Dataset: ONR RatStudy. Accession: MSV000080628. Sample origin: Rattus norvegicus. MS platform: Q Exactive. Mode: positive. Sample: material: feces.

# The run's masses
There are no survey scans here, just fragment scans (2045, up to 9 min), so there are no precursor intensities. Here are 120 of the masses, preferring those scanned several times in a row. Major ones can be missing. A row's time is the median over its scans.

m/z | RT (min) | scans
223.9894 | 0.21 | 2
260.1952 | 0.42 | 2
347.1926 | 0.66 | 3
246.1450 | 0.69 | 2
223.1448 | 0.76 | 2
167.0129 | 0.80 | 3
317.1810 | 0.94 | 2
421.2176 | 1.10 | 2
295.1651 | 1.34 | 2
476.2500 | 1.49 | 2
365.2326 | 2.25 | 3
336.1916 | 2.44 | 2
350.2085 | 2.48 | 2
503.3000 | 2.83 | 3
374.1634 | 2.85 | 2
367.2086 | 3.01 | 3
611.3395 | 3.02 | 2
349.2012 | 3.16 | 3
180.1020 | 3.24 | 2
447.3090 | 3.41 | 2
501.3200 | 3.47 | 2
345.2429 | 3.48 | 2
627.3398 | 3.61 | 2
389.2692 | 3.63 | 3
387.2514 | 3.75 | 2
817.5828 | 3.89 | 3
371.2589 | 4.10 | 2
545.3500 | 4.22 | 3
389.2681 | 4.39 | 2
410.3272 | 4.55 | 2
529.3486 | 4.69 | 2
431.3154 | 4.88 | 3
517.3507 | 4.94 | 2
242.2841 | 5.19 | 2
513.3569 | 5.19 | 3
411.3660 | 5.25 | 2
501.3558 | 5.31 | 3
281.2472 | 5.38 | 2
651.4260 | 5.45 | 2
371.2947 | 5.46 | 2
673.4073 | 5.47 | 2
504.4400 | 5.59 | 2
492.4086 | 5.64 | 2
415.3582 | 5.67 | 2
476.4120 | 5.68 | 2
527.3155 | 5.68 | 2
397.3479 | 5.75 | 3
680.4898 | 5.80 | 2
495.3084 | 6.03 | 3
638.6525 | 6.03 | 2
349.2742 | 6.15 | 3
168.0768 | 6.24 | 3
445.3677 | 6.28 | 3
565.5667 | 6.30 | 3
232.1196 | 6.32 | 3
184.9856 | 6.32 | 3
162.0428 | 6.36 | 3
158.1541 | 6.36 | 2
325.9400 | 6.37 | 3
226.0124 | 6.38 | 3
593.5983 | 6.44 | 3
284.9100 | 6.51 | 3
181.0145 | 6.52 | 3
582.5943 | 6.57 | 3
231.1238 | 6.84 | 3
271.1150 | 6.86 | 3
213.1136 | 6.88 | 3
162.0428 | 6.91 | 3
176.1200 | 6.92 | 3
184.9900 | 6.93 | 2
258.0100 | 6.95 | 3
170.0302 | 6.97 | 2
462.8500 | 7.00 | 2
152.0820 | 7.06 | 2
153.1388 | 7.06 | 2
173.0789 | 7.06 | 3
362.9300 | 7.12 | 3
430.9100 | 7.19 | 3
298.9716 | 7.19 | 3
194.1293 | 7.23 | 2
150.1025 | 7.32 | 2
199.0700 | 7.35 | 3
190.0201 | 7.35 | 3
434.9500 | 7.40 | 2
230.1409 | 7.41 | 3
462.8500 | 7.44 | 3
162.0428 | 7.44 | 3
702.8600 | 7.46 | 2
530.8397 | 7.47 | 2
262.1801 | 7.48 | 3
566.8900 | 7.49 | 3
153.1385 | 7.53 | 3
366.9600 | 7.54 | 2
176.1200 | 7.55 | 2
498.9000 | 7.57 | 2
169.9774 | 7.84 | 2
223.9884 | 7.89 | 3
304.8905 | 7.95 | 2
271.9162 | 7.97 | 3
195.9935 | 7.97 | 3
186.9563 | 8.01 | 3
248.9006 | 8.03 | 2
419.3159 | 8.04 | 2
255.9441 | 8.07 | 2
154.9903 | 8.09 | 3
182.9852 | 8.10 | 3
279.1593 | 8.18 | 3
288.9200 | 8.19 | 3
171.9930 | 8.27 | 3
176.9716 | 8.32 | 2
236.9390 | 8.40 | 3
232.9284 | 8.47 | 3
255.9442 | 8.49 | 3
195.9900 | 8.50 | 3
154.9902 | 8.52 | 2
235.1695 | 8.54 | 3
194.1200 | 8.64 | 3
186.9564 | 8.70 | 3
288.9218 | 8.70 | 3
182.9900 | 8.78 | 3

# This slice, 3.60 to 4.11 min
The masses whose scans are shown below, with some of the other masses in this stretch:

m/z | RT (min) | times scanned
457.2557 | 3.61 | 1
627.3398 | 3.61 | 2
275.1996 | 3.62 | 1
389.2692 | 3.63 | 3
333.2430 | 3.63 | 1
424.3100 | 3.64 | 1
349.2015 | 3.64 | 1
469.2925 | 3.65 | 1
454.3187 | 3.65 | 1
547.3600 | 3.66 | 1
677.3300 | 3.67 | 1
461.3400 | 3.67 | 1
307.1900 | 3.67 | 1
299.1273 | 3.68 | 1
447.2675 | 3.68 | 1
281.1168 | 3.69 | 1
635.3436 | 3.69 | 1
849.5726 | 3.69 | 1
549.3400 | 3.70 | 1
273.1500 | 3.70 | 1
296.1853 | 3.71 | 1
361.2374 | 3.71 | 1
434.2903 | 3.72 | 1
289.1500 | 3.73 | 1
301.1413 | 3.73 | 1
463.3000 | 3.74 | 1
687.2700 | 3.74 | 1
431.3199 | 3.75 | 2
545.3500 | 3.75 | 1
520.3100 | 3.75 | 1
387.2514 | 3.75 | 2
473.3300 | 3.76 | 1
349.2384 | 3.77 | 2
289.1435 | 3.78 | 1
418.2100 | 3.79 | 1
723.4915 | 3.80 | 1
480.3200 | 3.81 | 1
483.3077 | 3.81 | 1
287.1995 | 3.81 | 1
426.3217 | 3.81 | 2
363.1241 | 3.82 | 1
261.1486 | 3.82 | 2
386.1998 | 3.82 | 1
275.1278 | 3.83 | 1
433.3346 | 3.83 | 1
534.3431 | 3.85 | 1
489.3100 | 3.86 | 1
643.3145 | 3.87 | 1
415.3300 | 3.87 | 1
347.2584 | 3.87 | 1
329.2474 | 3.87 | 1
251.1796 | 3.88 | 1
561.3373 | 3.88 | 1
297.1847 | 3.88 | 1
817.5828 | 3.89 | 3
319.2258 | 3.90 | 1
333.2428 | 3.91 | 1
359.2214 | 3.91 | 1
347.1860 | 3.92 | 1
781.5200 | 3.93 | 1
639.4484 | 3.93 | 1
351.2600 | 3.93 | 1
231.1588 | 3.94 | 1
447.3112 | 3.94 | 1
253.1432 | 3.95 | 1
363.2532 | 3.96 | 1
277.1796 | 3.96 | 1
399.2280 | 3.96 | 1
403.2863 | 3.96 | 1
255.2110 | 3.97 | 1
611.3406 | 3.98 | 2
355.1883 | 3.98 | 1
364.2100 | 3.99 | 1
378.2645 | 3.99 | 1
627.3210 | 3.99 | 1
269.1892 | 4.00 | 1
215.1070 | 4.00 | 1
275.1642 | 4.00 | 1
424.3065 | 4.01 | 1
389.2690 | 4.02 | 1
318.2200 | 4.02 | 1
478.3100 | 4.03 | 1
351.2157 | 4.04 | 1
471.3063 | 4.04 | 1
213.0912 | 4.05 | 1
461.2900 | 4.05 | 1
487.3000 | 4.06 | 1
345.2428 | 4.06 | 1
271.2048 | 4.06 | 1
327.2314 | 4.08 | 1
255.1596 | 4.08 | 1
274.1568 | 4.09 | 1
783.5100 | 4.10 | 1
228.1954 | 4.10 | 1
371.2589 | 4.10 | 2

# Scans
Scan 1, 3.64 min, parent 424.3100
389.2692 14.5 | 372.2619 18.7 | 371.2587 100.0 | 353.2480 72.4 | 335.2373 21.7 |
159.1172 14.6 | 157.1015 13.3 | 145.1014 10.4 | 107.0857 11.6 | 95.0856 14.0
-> By mass alone: 159.1172 C12H15+, 157.1015 C12H13+, 145.1014 C11H13+, 107.0857 C8H11+, 95.0856 C7H11+.

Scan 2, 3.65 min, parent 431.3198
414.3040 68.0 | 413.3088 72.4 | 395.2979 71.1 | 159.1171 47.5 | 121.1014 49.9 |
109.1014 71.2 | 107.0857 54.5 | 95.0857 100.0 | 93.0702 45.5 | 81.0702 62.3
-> Candidate ion formulas, none certain: C24H47O4S+, score 0.40. Precursor loses H2O to 413.3088, 2 H2O to 395.2979. By mass alone: 159.1171 C12H15+, 121.1014 C9H13+, 109.1014 C8H13+, 107.0857 C8H11+, 95.0857 C7H11+, 93.0702 C7H9+, 81.0702 C6H9+.

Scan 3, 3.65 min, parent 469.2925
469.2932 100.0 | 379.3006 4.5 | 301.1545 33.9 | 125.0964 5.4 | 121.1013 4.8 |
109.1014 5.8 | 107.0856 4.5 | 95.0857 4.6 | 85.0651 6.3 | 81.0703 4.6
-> C27H42NaO5+; most likely C27H42O5 as [M+Na]+. No structure assigned. A better scan would help confirm this.
Peaks:
- 81.0703 C6H9+
- 85.0651 C5H9O+
- 95.0857 C7H11+
- 107.0856 C8H11+
- 109.1014 C8H13+
- 121.1013 C9H13+
- 125.0964 C8H13O+
- 469.2932 C27H42NaO5+ precursor

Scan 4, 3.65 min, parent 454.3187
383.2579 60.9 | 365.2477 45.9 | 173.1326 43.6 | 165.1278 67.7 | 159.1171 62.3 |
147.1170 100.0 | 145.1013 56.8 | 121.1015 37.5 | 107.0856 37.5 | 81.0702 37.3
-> C25H44NO6+; most likely C25H40O6 as [M+NH4]+. No structure assigned. Likely class: Steroids and steroid derivatives.
Peaks:
- 81.0702 C6H9+
- 107.0856 C8H11+
- 121.1015 C9H13+
- 145.1013 C11H13+
- 147.1170 C11H15+
- 159.1171 C12H15+
- 165.1278 C11H17O+
- 173.1326 C13H17+
- 365.2477 C25H33O2+
- 383.2579 C25H35O3+

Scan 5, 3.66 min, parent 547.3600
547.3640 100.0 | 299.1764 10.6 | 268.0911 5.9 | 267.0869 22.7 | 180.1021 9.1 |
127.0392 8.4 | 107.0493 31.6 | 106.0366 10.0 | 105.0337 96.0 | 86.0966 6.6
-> C30H52NaO7+; most likely C30H52O7 as [M+Na]+. No structure assigned. A better scan would help confirm this.
Peaks:
- 105.0337 C7H5O+
- 107.0493 C7H7O+
- 127.0392 C6H7O3+
- 267.0869 C13H15O6+
- 547.3640 C30H52NaO7+ precursor

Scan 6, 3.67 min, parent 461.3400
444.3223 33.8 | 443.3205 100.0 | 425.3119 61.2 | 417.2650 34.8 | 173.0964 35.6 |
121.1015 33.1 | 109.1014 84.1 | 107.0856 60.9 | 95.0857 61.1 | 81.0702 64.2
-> By mass alone: 121.1015 C9H13+, 109.1014 C8H13+, 107.0856 C8H11+, 95.0857 C7H11+, 81.0702 C6H9+.

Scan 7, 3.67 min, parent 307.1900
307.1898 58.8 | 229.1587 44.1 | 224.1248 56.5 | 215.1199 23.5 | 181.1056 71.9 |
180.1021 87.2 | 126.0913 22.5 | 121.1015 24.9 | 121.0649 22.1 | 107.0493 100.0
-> Tentative composition C18H27O4+.
Peaks:
- 107.0493 C7H7O+
- 121.0649 C8H9O+
- 121.1015 C9H13+
- 229.1587 C16H21O+ (loss of C2H6O3)
- 307.1898 C18H27O4+ precursor

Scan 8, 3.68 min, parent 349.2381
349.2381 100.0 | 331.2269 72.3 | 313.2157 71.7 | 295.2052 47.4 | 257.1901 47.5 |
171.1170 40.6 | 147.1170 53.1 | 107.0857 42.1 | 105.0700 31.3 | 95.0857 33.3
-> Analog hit: Alfaxalone | CC(=O)C1CCC2C3CCC4CC(O)CCC4(C)C3C(=O)CC12C | [M+H]+ | delta +15.9949 | +O. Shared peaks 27, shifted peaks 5. Likely C21H32O4, observed as [M+H]+. Treat the relationship as a lead only.
Peaks:
- 95.0857 C7H11+
- 105.0700 C8H9+
- 107.0857 C8H11+
- 147.1170 C11H15+
- 171.1170 C13H15+
- 295.2052 C21H27O+ (loss of 3 H2O)
- 313.2157 C21H29O2+ (loss of 2 H2O)
- 331.2269 C21H31O3+ (loss of H2O)
- 349.2381 C21H33O4+ precursor

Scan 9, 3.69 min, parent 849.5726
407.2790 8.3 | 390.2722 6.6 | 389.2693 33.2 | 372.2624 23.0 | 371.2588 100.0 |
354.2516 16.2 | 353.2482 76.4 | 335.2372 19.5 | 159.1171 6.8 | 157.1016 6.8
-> Ion formula C48H81O12+; adduct and structure open.
Peaks:
- 157.1016 C12H13+
- 159.1171 C12H15+
- 335.2372 C24H31O+
- 353.2482 C24H33O2+
- 371.2588 C24H35O3+
- 389.2693 C24H37O4+
- 407.2790 C24H39O5+

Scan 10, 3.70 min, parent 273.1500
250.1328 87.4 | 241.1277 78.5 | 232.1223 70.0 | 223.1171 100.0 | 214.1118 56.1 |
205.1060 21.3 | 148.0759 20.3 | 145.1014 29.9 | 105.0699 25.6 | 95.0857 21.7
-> Tentative composition C17H21O3+. Possibly formed in the source. Some main peaks are unassigned, so the spectrum may be mixed.

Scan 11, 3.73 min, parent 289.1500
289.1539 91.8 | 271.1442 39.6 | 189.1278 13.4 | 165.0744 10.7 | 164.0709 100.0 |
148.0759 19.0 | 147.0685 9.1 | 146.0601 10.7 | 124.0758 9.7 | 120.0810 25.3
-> By mass alone: 120.0810 C8H10N+. Commonly read as 120.0810 (phenylalanine immonium), though other structures fit.

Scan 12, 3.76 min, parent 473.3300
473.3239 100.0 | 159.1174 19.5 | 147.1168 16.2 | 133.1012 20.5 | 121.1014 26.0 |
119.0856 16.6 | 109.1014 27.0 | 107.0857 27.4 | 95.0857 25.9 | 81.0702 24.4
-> Ion formula C29H45O5+; adduct and structure open.
Peaks:
- 81.0702 C6H9+
- 95.0857 C7H11+
- 107.0857 C8H11+
- 109.1014 C8H13+
- 119.0856 C9H11+
- 121.1014 C9H13+
- 133.1012 C10H13+
- 147.1168 C11H15+
- 159.1174 C12H15+
- 473.3239 C29H45O5+ precursor

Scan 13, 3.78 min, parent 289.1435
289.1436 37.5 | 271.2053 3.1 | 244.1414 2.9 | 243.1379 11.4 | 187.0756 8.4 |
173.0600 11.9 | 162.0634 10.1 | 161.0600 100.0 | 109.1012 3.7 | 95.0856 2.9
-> Ion formula C17H21O4+; adduct and structure open. Likely class: Prenol lipids.
Peaks:
- 161.0600 C10H9O2+
- 173.0600 C11H9O2+
- 187.0756 C12H11O2+
- 243.1379 C16H19O2+ (loss of CH2O2)
- 289.1436 C17H21O4+ precursor

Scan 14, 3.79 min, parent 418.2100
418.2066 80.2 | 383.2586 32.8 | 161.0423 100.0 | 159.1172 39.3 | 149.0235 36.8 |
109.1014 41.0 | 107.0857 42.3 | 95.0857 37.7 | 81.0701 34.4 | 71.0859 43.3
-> By mass alone: 159.1172 C12H15+, 109.1014 C8H13+, 107.0857 C8H11+, 95.0857 C7H11+, 81.0701 C6H9+, 71.0859 C5H11+.

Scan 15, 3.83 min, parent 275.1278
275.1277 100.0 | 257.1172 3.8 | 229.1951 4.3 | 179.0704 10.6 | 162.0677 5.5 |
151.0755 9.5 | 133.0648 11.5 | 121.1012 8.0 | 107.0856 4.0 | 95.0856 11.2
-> Ion formula C16H19O4+; adduct and structure open.
Peaks:
- 95.0856 C7H11+
- 107.0856 C8H11+
- 121.1012 C9H13+
- 133.0648 C9H9O+
- 151.0755 C9H11O2+
- 162.0677 C10H10O2+•
- 179.0704 C10H11O3+ (loss of C6H8O)
- 257.1172 C16H17O3+ (loss of H2O)
- 275.1277 C16H19O4+ precursor

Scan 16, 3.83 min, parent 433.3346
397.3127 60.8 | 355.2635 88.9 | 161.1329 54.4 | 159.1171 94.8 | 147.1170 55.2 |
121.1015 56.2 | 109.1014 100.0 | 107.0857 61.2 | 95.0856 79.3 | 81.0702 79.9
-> Ion formula C27H45O4+; adduct and structure open. Likely class: Steroids and steroid derivatives.
Candidates for C27H44O4 [M+H]+, with the chance of each:
- Calcitetrol, C=C1C(=CC=C2CCCC3(C)C2CCC3C(C)CCC(O)C(C)(C)O)CC(O)CC1O 0.12
- something else 0.88
Peaks:
- 81.0702 C6H9+
- 95.0856 C7H11+
- 107.0857 C8H11+
- 109.1014 C8H13+
- 121.1015 C9H13+
- 147.1170 C11H15+
- 159.1171 C12H15+
- 161.1329 C12H17+
- 355.2635 C24H35O2+
- 397.3127 C27H41O2+ (loss of 2 H2O)

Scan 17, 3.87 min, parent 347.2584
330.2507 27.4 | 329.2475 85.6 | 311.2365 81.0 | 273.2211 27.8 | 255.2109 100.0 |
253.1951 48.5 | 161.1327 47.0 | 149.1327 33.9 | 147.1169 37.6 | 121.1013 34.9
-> Ion formula C22H35O3+; adduct and structure open. Likely class: Steroids and steroid derivatives.
Candidates, with the chance of each:
- CC1C(=O)OC2CC3C4CCC5CC(O)CCC5(C)C4CCC3(C)C21 as [M+H]+ 0.13
- Dinordeoxycholic acid, CC(C(=O)O)C1CCC2C3CCC4CC(O)CCC4(C)C3CC(O)C12C as [M+H-H2O]+ 0.06
- Bis-nor-chenodeoxycholic-acid, CC(C(=O)O)C1CCC2C3C(O)CC4CC(O)CCC4(C)C3CCC12C as [M+H-H2O]+ 0.04
- something else 0.77
Peaks:
- 121.1013 C9H13+
- 147.1169 C11H15+
- 149.1327 C11H17+
- 161.1327 C12H17+
- 253.1951 C19H25+
- 255.2109 C19H27+ (loss of C3H8O3)
- 273.2211 C19H29O+ (loss of C3H6O2)
- 311.2365 C22H31O+ (loss of 2 H2O)
- 329.2475 C22H33O2+ (loss of H2O)

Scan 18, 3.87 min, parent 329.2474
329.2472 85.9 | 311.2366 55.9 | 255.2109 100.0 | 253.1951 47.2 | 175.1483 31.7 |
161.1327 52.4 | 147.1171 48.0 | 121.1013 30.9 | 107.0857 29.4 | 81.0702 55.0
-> Ion formula C22H33O2+; adduct and structure open. Likely class: Steroids and steroid derivatives. Possibly formed in the source.
Peaks:
- 81.0702 C6H9+
- 107.0857 C8H11+
- 121.1013 C9H13+
- 147.1171 C11H15+
- 161.1327 C12H17+
- 175.1483 C13H19+
- 253.1951 C19H25+ (loss of C3H8O2)
- 255.2109 C19H27+ (loss of C3H6O2)
- 311.2366 C22H31O+ (loss of H2O)
- 329.2472 C22H33O2+ precursor

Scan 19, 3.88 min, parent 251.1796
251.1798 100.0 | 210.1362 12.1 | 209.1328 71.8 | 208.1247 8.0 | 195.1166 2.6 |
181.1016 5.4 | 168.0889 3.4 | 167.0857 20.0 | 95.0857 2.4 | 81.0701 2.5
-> Ion formula C19H23+; adduct and structure open.
Peaks:
- 167.0857 C13H11+ (loss of C6H12)
- 181.1016 C14H13+ (loss of C5H10)
- 208.1247 C16H16+•
- 209.1328 C16H17+ (loss of C3H6)
- 251.1798 C19H23+ precursor

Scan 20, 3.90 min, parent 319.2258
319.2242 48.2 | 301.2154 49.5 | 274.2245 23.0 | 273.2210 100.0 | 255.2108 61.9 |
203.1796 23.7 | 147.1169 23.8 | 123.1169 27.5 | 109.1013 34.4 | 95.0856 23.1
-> Ion formula C20H31O3+; adduct and structure open. Likely class: Prenol lipids.
Peaks:
- 95.0856 C7H11+
- 109.1013 C8H13+
- 123.1169 C9H15+
- 147.1169 C11H15+
- 203.1796 C15H23+
- 255.2108 C19H27+ (loss of CH2O2 + H2O)
- 273.2210 C19H29O+ (loss of CH2O2)
- 301.2154 C20H29O2+ (loss of H2O)
- 319.2242 C20H31O3+ precursor

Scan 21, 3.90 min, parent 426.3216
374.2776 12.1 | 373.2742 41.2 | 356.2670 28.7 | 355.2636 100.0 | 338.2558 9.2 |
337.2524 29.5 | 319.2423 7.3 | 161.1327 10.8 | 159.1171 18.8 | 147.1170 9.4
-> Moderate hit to cholic acid, C12(C)CCC(O)CC1CC(O)C1C2CC(O)C2(C)C(C(C)CCC(=O)O)CCC12; C24H40O5 as [M+NH4]+. The formula is firmer than the structure.
Peaks:
- 147.1170 C11H15+
- 159.1171 C12H15+
- 161.1327 C12H17+
- 337.2524 C24H33O+
- 355.2636 C24H35O2+
- 373.2742 C24H37O3+ (loss of 2 H2O + NH3)

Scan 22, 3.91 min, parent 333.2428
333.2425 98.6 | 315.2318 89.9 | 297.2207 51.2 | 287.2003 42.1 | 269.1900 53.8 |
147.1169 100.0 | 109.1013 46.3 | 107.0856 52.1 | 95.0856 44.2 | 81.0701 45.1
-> Ion formula C21H33O3+; adduct and structure open.
Peaks:
- 81.0701 C6H9+
- 95.0856 C7H11+
- 107.0856 C8H11+
- 109.1013 C8H13+
- 147.1169 C11H15+
- 269.1900 C19H25O+
- 287.2003 C19H27O2+ (loss of C2H6O)
- 297.2207 C21H29O+ (loss of 2 H2O)
- 315.2318 C21H31O2+ (loss of H2O)
- 333.2425 C21H33O3+ precursor

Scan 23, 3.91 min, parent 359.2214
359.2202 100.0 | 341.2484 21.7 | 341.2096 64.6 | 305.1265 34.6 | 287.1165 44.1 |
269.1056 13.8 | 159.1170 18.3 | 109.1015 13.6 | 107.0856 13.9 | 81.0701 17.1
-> C20H32NaO4+; most likely C20H32O4 as [M+Na]+. No structure assigned.
Candidates for C20H32O4 [M+Na]+, with the chance of each:
- Prostaglandin A1, CCCCCC(O)C=CC1C=CC(=O)C1CCCCCCC(=O)O 0.08
- CC1CCC2(C)C(CO)=CCCC2C1(C)CCC(=CC(=O)O)CO 0.05
- CC(C)=CCCC(=CCCC(C)=CCCC(=CCO)CO)C(=O)O 0.05
- something else 0.82
Peaks:
- 81.0701 C6H9+
- 107.0856 C8H11+
- 109.1015 C8H13+
- 159.1170 C12H15+
- 341.2096 C20H30NaO3+ (loss of H2O)
- 359.2202 C20H32NaO4+ precursor

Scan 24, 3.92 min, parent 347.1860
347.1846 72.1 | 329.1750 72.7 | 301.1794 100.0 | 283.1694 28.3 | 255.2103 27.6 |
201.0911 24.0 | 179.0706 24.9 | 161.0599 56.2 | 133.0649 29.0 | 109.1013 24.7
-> Ion formula C20H27O5+; adduct and structure open.
Peaks:
- 109.1013 C8H13+
- 133.0649 C9H9O+
- 161.0599 C10H9O2+
- 179.0706 C10H11O3+
- 201.0911 C13H13O2+
- 283.1694 C19H23O2+ (loss of CH2O2 + H2O)
- 301.1794 C19H25O3+ (loss of CH2O2)
- 329.1750 C20H25O4+ (loss of H2O)
- 347.1846 C20H27O5+ precursor

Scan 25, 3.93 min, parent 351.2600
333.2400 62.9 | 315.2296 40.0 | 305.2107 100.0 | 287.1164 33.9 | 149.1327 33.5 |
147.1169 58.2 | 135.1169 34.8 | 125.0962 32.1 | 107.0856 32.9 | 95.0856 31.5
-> By mass alone: 149.1327 C11H17+, 147.1169 C11H15+, 135.1169 C10H15+, 107.0856 C8H11+, 95.0856 C7H11+.

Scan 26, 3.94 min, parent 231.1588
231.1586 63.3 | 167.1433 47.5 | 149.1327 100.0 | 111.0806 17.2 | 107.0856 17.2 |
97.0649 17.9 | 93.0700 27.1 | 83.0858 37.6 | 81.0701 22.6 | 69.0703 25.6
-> Ion formula C12H23O4+; adduct and structure open. Likely class: Fatty Acyls.
Peaks:
- 69.0703 C5H9+
- 81.0701 C6H9+
- 83.0858 C6H11+
- 93.0700 C7H9+
- 97.0649 C6H9O+
- 107.0856 C8H11+
- 111.0806 C7H11O+
- 149.1327 C11H17+
- 167.1433 C11H19O+ (loss of CH2O2 + H2O)
- 231.1586 C12H23O4+ precursor

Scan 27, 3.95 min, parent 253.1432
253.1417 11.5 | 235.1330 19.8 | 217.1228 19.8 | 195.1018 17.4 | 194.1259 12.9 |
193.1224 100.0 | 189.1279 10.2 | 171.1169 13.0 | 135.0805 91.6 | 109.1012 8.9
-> C14H21O4+; most likely C14H20O4 as [M+H]+. No structure assigned.
Peaks:
- 109.1012 C8H13+
- 135.0805 C9H11O+
- 171.1169 C13H15+
- 189.1279 C13H17O+ (loss of CH2O2 + H2O)
- 193.1224 C12H17O2+ (loss of C2H4O2)
- 195.1018 C11H15O3+ (loss of C3H6O)
- 217.1228 C14H17O2+ (loss of 2 H2O)
- 235.1330 C14H19O3+ (loss of H2O)
- 253.1417 C14H21O4+ precursor

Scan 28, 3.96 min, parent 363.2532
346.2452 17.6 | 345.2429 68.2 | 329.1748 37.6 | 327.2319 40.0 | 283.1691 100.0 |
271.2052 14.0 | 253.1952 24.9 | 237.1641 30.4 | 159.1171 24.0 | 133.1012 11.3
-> Ion formula C22H35O4+; adduct and structure open. Likely class: Steroids and steroid derivatives.
Peaks:
- 133.1012 C10H13+
- 159.1171 C12H15+
- 253.1952 C19H25+
- 271.2052 C19H27O+ (loss of C3H8O3)
- 283.1691 C19H23O2+
- 327.2319 C22H31O2+ (loss of 2 H2O)
- 345.2429 C22H33O3+ (loss of H2O)

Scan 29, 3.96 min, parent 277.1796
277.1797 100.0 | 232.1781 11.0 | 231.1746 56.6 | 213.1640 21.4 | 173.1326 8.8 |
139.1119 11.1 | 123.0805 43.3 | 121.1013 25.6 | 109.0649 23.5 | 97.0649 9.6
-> Ion formula C17H25O3+; adduct and structure open.
Peaks:
- 97.0649 C6H9O+
- 109.0649 C7H9O+
- 121.1013 C9H13+
- 123.0805 C8H11O+
- 139.1119 C9H15O+
- 173.1326 C13H17+
- 213.1640 C16H21+ (loss of CH2O2 + H2O)
- 231.1746 C16H23O+ (loss of CH2O2)
- 277.1797 C17H25O3+ precursor

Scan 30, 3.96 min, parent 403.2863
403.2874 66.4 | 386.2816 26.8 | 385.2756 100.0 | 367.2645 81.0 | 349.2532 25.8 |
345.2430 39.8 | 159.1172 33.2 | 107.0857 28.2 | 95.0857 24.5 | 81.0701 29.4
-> Ion formula C25H39O4+; adduct and structure open. Likely class: Steroids and steroid derivatives.
Peaks:
- 81.0701 C6H9+
- 95.0857 C7H11+
- 107.0857 C8H11+
- 159.1172 C12H15+
- 345.2430 C22H33O3+ (loss of C3H6O)
- 349.2532 C25H33O+ (loss of 3 H2O)
- 367.2645 C25H35O2+ (loss of 2 H2O)
- 385.2756 C25H37O3+ (loss of H2O)
- 403.2874 C25H39O4+ precursor

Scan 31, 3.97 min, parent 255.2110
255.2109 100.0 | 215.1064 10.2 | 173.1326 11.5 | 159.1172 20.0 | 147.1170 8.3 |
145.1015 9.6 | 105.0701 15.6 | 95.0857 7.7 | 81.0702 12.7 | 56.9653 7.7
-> Tentative composition C19H27+.
Peaks:
- 81.0702 C6H9+
- 95.0857 C7H11+
- 105.0701 C8H9+
- 145.1015 C11H13+
- 147.1170 C11H15+
- 159.1172 C12H15+ (loss of C7H12)
- 173.1326 C13H17+ (loss of C6H10)
- 255.2109 C19H27+ precursor

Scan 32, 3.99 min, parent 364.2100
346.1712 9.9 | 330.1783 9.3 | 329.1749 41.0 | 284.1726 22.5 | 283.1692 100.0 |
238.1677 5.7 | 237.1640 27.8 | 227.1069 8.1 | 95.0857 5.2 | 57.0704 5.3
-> C20H30NO5+; most likely C20H26O5 as [M+NH4]+. No structure assigned. Likely class: Prenol lipids.
Candidates for C20H26O5 [M+NH4]+, with the chance of each:
- CC(C(=O)O)c1ccc2c(c1)C(O)CC1C(C)(C(=O)O)CCCC21C (in silico) 0.08
- CC(CO)c1ccc2c(c1)C(=O)CC1C(C)(C(=O)O)CCC(O)C21C 0.05
- something else 0.87
Peaks:
- 57.0704 C4H9+
- 95.0857 C7H11+
- 237.1640 C18H21+
- 283.1692 C19H23O2+
- 329.1749 C20H25O4+ (loss of H2O + NH3)

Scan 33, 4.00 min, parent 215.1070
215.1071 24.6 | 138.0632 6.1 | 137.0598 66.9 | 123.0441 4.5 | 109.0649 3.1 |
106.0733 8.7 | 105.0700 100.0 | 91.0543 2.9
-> Ion formula C14H15O2+; adduct and structure open. Likely class: Stilbenes.
Peaks:
- 105.0700 C8H9+
- 123.0441 C7H7O2+ (loss of C7H8)
- 137.0598 C8H9O2+ (loss of C6H6)
- 215.1071 C14H15O2+ precursor

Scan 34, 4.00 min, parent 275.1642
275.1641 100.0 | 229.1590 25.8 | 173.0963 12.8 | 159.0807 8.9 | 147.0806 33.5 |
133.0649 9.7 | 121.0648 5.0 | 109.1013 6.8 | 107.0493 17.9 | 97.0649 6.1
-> Ion formula C17H23O3+; adduct and structure open. Likely class: Prenol lipids.
Peaks:
- 97.0649 C6H9O+
- 107.0493 C7H7O+
- 109.1013 C8H13+
- 121.0648 C8H9O+
- 133.0649 C9H9O+
- 147.0806 C10H11O+
- 159.0807 C11H11O+
- 173.0963 C12H13O+
- 229.1590 C16H21O+ (loss of CH2O2)
- 275.1641 C17H23O3+ precursor

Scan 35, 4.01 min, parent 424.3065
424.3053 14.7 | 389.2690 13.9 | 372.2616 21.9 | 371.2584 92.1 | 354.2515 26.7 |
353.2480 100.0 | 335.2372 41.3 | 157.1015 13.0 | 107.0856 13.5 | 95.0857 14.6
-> Level 3: C24H38O5 | [M+NH4]+ | 3-Dehydrocholic acid or isomer | CC(CCC(=O)O)C1CCC2C3C(O)CC4CC(=O)CCC4(C)C3CC(O)C12C. Class: Lipids and lipid-like molecules / Steroids and steroid derivatives.
Peaks:
- 95.0857 C7H11+
- 107.0856 C8H11+
- 157.1015 C12H13+
- 335.2372 C24H31O+
- 353.2480 C24H33O2+
- 371.2584 C24H35O3+ (loss of 2 H2O + NH3)
- 424.3053 C24H42NO5+ precursor

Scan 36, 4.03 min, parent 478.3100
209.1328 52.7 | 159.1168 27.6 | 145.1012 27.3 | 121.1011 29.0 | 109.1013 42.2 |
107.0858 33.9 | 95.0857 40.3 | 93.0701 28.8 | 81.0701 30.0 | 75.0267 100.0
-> Candidate ion formulas, none certain: C26H44N3O3S+, score 0.62. If C26H44N3O3S+: assigned product ions: 159.1168 C12H15+, 145.1012 C11H13+, 121.1011 C9H13+, 109.1013 C8H13+, 107.0858 C8H11+, 95.0857 C7H11+, 93.0701 C7H9+, 81.0701 C6H9+, 75.0267 C3H7S+.

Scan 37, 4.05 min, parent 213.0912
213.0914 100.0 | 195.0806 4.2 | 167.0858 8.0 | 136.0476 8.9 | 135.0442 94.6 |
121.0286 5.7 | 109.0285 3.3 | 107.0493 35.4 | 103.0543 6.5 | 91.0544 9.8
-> Ion formula C14H13O2+; adduct and structure open. Likely class: Stilbenes.
Peaks:
- 91.0544 C7H7+
- 103.0543 C8H7+
- 107.0493 C7H7O+
- 121.0286 C7H5O2+ (loss of C7H8)
- 135.0442 C8H7O2+ (loss of C6H6)
- 167.0858 C13H11+ (loss of CH2O2)
- 195.0806 C14H11O+ (loss of H2O)
- 213.0914 C14H13O2+ precursor

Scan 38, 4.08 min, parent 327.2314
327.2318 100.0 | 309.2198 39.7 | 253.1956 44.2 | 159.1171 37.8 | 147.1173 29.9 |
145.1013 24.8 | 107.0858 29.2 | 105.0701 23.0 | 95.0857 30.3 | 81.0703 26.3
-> Ion formula C22H31O2+; adduct and structure open.
Peaks:
- 81.0703 C6H9+
- 95.0857 C7H11+
- 105.0701 C8H9+
- 107.0858 C8H11+
- 145.1013 C11H13+
- 147.1173 C11H15+
- 159.1171 C12H15+
- 253.1956 C19H25+ (loss of C3H6O2)
- 309.2198 C22H29O+ (loss of H2O)
- 327.2318 C22H31O2+ precursor

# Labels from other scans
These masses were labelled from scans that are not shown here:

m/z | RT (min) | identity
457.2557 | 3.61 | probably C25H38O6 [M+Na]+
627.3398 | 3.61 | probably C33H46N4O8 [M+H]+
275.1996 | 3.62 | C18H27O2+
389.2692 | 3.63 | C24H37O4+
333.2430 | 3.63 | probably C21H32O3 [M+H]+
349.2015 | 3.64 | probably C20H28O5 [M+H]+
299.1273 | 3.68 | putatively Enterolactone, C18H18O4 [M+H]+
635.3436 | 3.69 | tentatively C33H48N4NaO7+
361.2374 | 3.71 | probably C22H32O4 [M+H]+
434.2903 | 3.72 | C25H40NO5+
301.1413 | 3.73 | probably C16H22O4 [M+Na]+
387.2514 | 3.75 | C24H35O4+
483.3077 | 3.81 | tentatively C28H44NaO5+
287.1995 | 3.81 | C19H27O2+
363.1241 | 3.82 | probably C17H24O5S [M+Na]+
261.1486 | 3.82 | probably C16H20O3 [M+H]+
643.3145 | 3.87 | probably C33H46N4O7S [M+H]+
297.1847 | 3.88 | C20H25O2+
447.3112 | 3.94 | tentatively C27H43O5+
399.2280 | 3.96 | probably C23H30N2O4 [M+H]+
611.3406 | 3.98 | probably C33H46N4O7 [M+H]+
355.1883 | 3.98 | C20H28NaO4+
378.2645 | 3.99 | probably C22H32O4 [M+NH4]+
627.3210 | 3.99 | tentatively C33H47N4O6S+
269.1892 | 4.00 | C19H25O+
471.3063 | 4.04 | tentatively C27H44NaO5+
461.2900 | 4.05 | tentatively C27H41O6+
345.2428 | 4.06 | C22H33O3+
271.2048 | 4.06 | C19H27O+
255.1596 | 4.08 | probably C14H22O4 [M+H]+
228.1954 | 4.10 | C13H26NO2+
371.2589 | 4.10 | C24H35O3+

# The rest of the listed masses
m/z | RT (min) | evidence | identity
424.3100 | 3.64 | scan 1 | not assigned
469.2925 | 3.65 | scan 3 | probably C27H42O5 [M+Na]+
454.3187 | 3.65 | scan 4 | probably C25H40O6 [M+NH4]+
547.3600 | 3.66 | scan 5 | probably C30H52O7 [M+Na]+
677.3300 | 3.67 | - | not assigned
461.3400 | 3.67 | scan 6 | not assigned
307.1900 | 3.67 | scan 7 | tentatively C18H27O4+
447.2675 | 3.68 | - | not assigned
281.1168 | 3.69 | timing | probably [M+H-H2O]+ of the molecule that gives 299.1273 (putatively Enterolactone)
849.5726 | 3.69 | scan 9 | C48H81O12+
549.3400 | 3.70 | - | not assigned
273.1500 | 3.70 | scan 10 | tentatively C17H21O3+ (the spectrum may be mixed)
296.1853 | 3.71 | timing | probably [M+NH4]+ of the molecule that gives 301.1413 (C16H22O4)
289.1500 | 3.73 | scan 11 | not assigned
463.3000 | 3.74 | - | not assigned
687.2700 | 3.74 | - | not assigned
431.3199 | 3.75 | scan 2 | not assigned
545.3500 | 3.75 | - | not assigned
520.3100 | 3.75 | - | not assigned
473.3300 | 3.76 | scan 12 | C29H45O5+
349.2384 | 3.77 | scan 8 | probably C21H32O4 [M+H]+
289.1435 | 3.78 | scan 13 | C17H21O4+
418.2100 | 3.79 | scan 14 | not assigned
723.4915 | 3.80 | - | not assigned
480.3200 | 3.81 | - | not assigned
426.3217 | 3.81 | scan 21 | tentatively cholic acid or an isomer, C24H40O5 [M+NH4]+
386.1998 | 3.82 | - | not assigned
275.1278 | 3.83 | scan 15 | C16H19O4+
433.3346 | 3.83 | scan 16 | C27H45O4+
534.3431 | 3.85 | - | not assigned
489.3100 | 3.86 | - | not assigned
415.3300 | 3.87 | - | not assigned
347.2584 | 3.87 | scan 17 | C22H35O3+
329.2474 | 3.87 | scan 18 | C22H33O2+
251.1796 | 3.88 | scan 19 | C19H23+
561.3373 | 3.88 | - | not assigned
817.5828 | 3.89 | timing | probably [2M+H]+ of the molecule that gives 426.3217 (tentatively cholic acid or an isomer)
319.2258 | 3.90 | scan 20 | C20H31O3+
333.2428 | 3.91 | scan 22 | C21H33O3+
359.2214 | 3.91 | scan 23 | probably C20H32O4 [M+Na]+
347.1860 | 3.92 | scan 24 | C20H27O5+
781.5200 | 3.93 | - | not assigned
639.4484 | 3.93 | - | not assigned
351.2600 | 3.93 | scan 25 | not assigned
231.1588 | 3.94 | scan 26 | C12H23O4+
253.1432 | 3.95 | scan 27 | probably C14H20O4 [M+H]+
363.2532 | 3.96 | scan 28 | C22H35O4+
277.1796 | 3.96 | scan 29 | C17H25O3+
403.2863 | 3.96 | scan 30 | C25H39O4+
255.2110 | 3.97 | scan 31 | tentatively C19H27+
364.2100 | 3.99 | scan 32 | probably C20H26O5 [M+NH4]+
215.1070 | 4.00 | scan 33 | C14H15O2+
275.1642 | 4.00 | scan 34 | C17H23O3+
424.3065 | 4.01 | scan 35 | tentatively 3-Dehydrocholic acid or an isomer, C24H38O5 [M+NH4]+
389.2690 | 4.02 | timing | probably [M+H-H2O]+ of the molecule that gives 424.3065 (tentatively 3-Dehydrocholic acid or an isomer)
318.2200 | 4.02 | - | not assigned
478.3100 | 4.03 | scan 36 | not assigned
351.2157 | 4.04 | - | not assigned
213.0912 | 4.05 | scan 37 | C14H13O2+
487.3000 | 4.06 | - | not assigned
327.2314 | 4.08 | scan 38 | C22H31O2+
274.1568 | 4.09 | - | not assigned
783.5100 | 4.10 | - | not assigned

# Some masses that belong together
- At 3.68 min, 2 masses probably come from one molecule, putatively Enterolactone (C18H18O4): 299.1273 [M+H]+ and 281.1168 [M+H-H2O]+.
- At 3.73 min, 2 masses probably come from one molecule, C16H22O4: 301.1413 [M+Na]+ and 296.1853 [M+NH4]+.
- At 3.81 min, 2 masses probably come from one molecule, tentatively cholic acid or an isomer (C24H40O5): 426.3217 [M+NH4]+ and 817.5828 [2M+H]+.
- At 4.01 min, 2 masses probably come from one molecule, tentatively 3-Dehydrocholic acid or an isomer (C24H38O5): 424.3065 [M+NH4]+ and 389.2690 [M+H-H2O]+.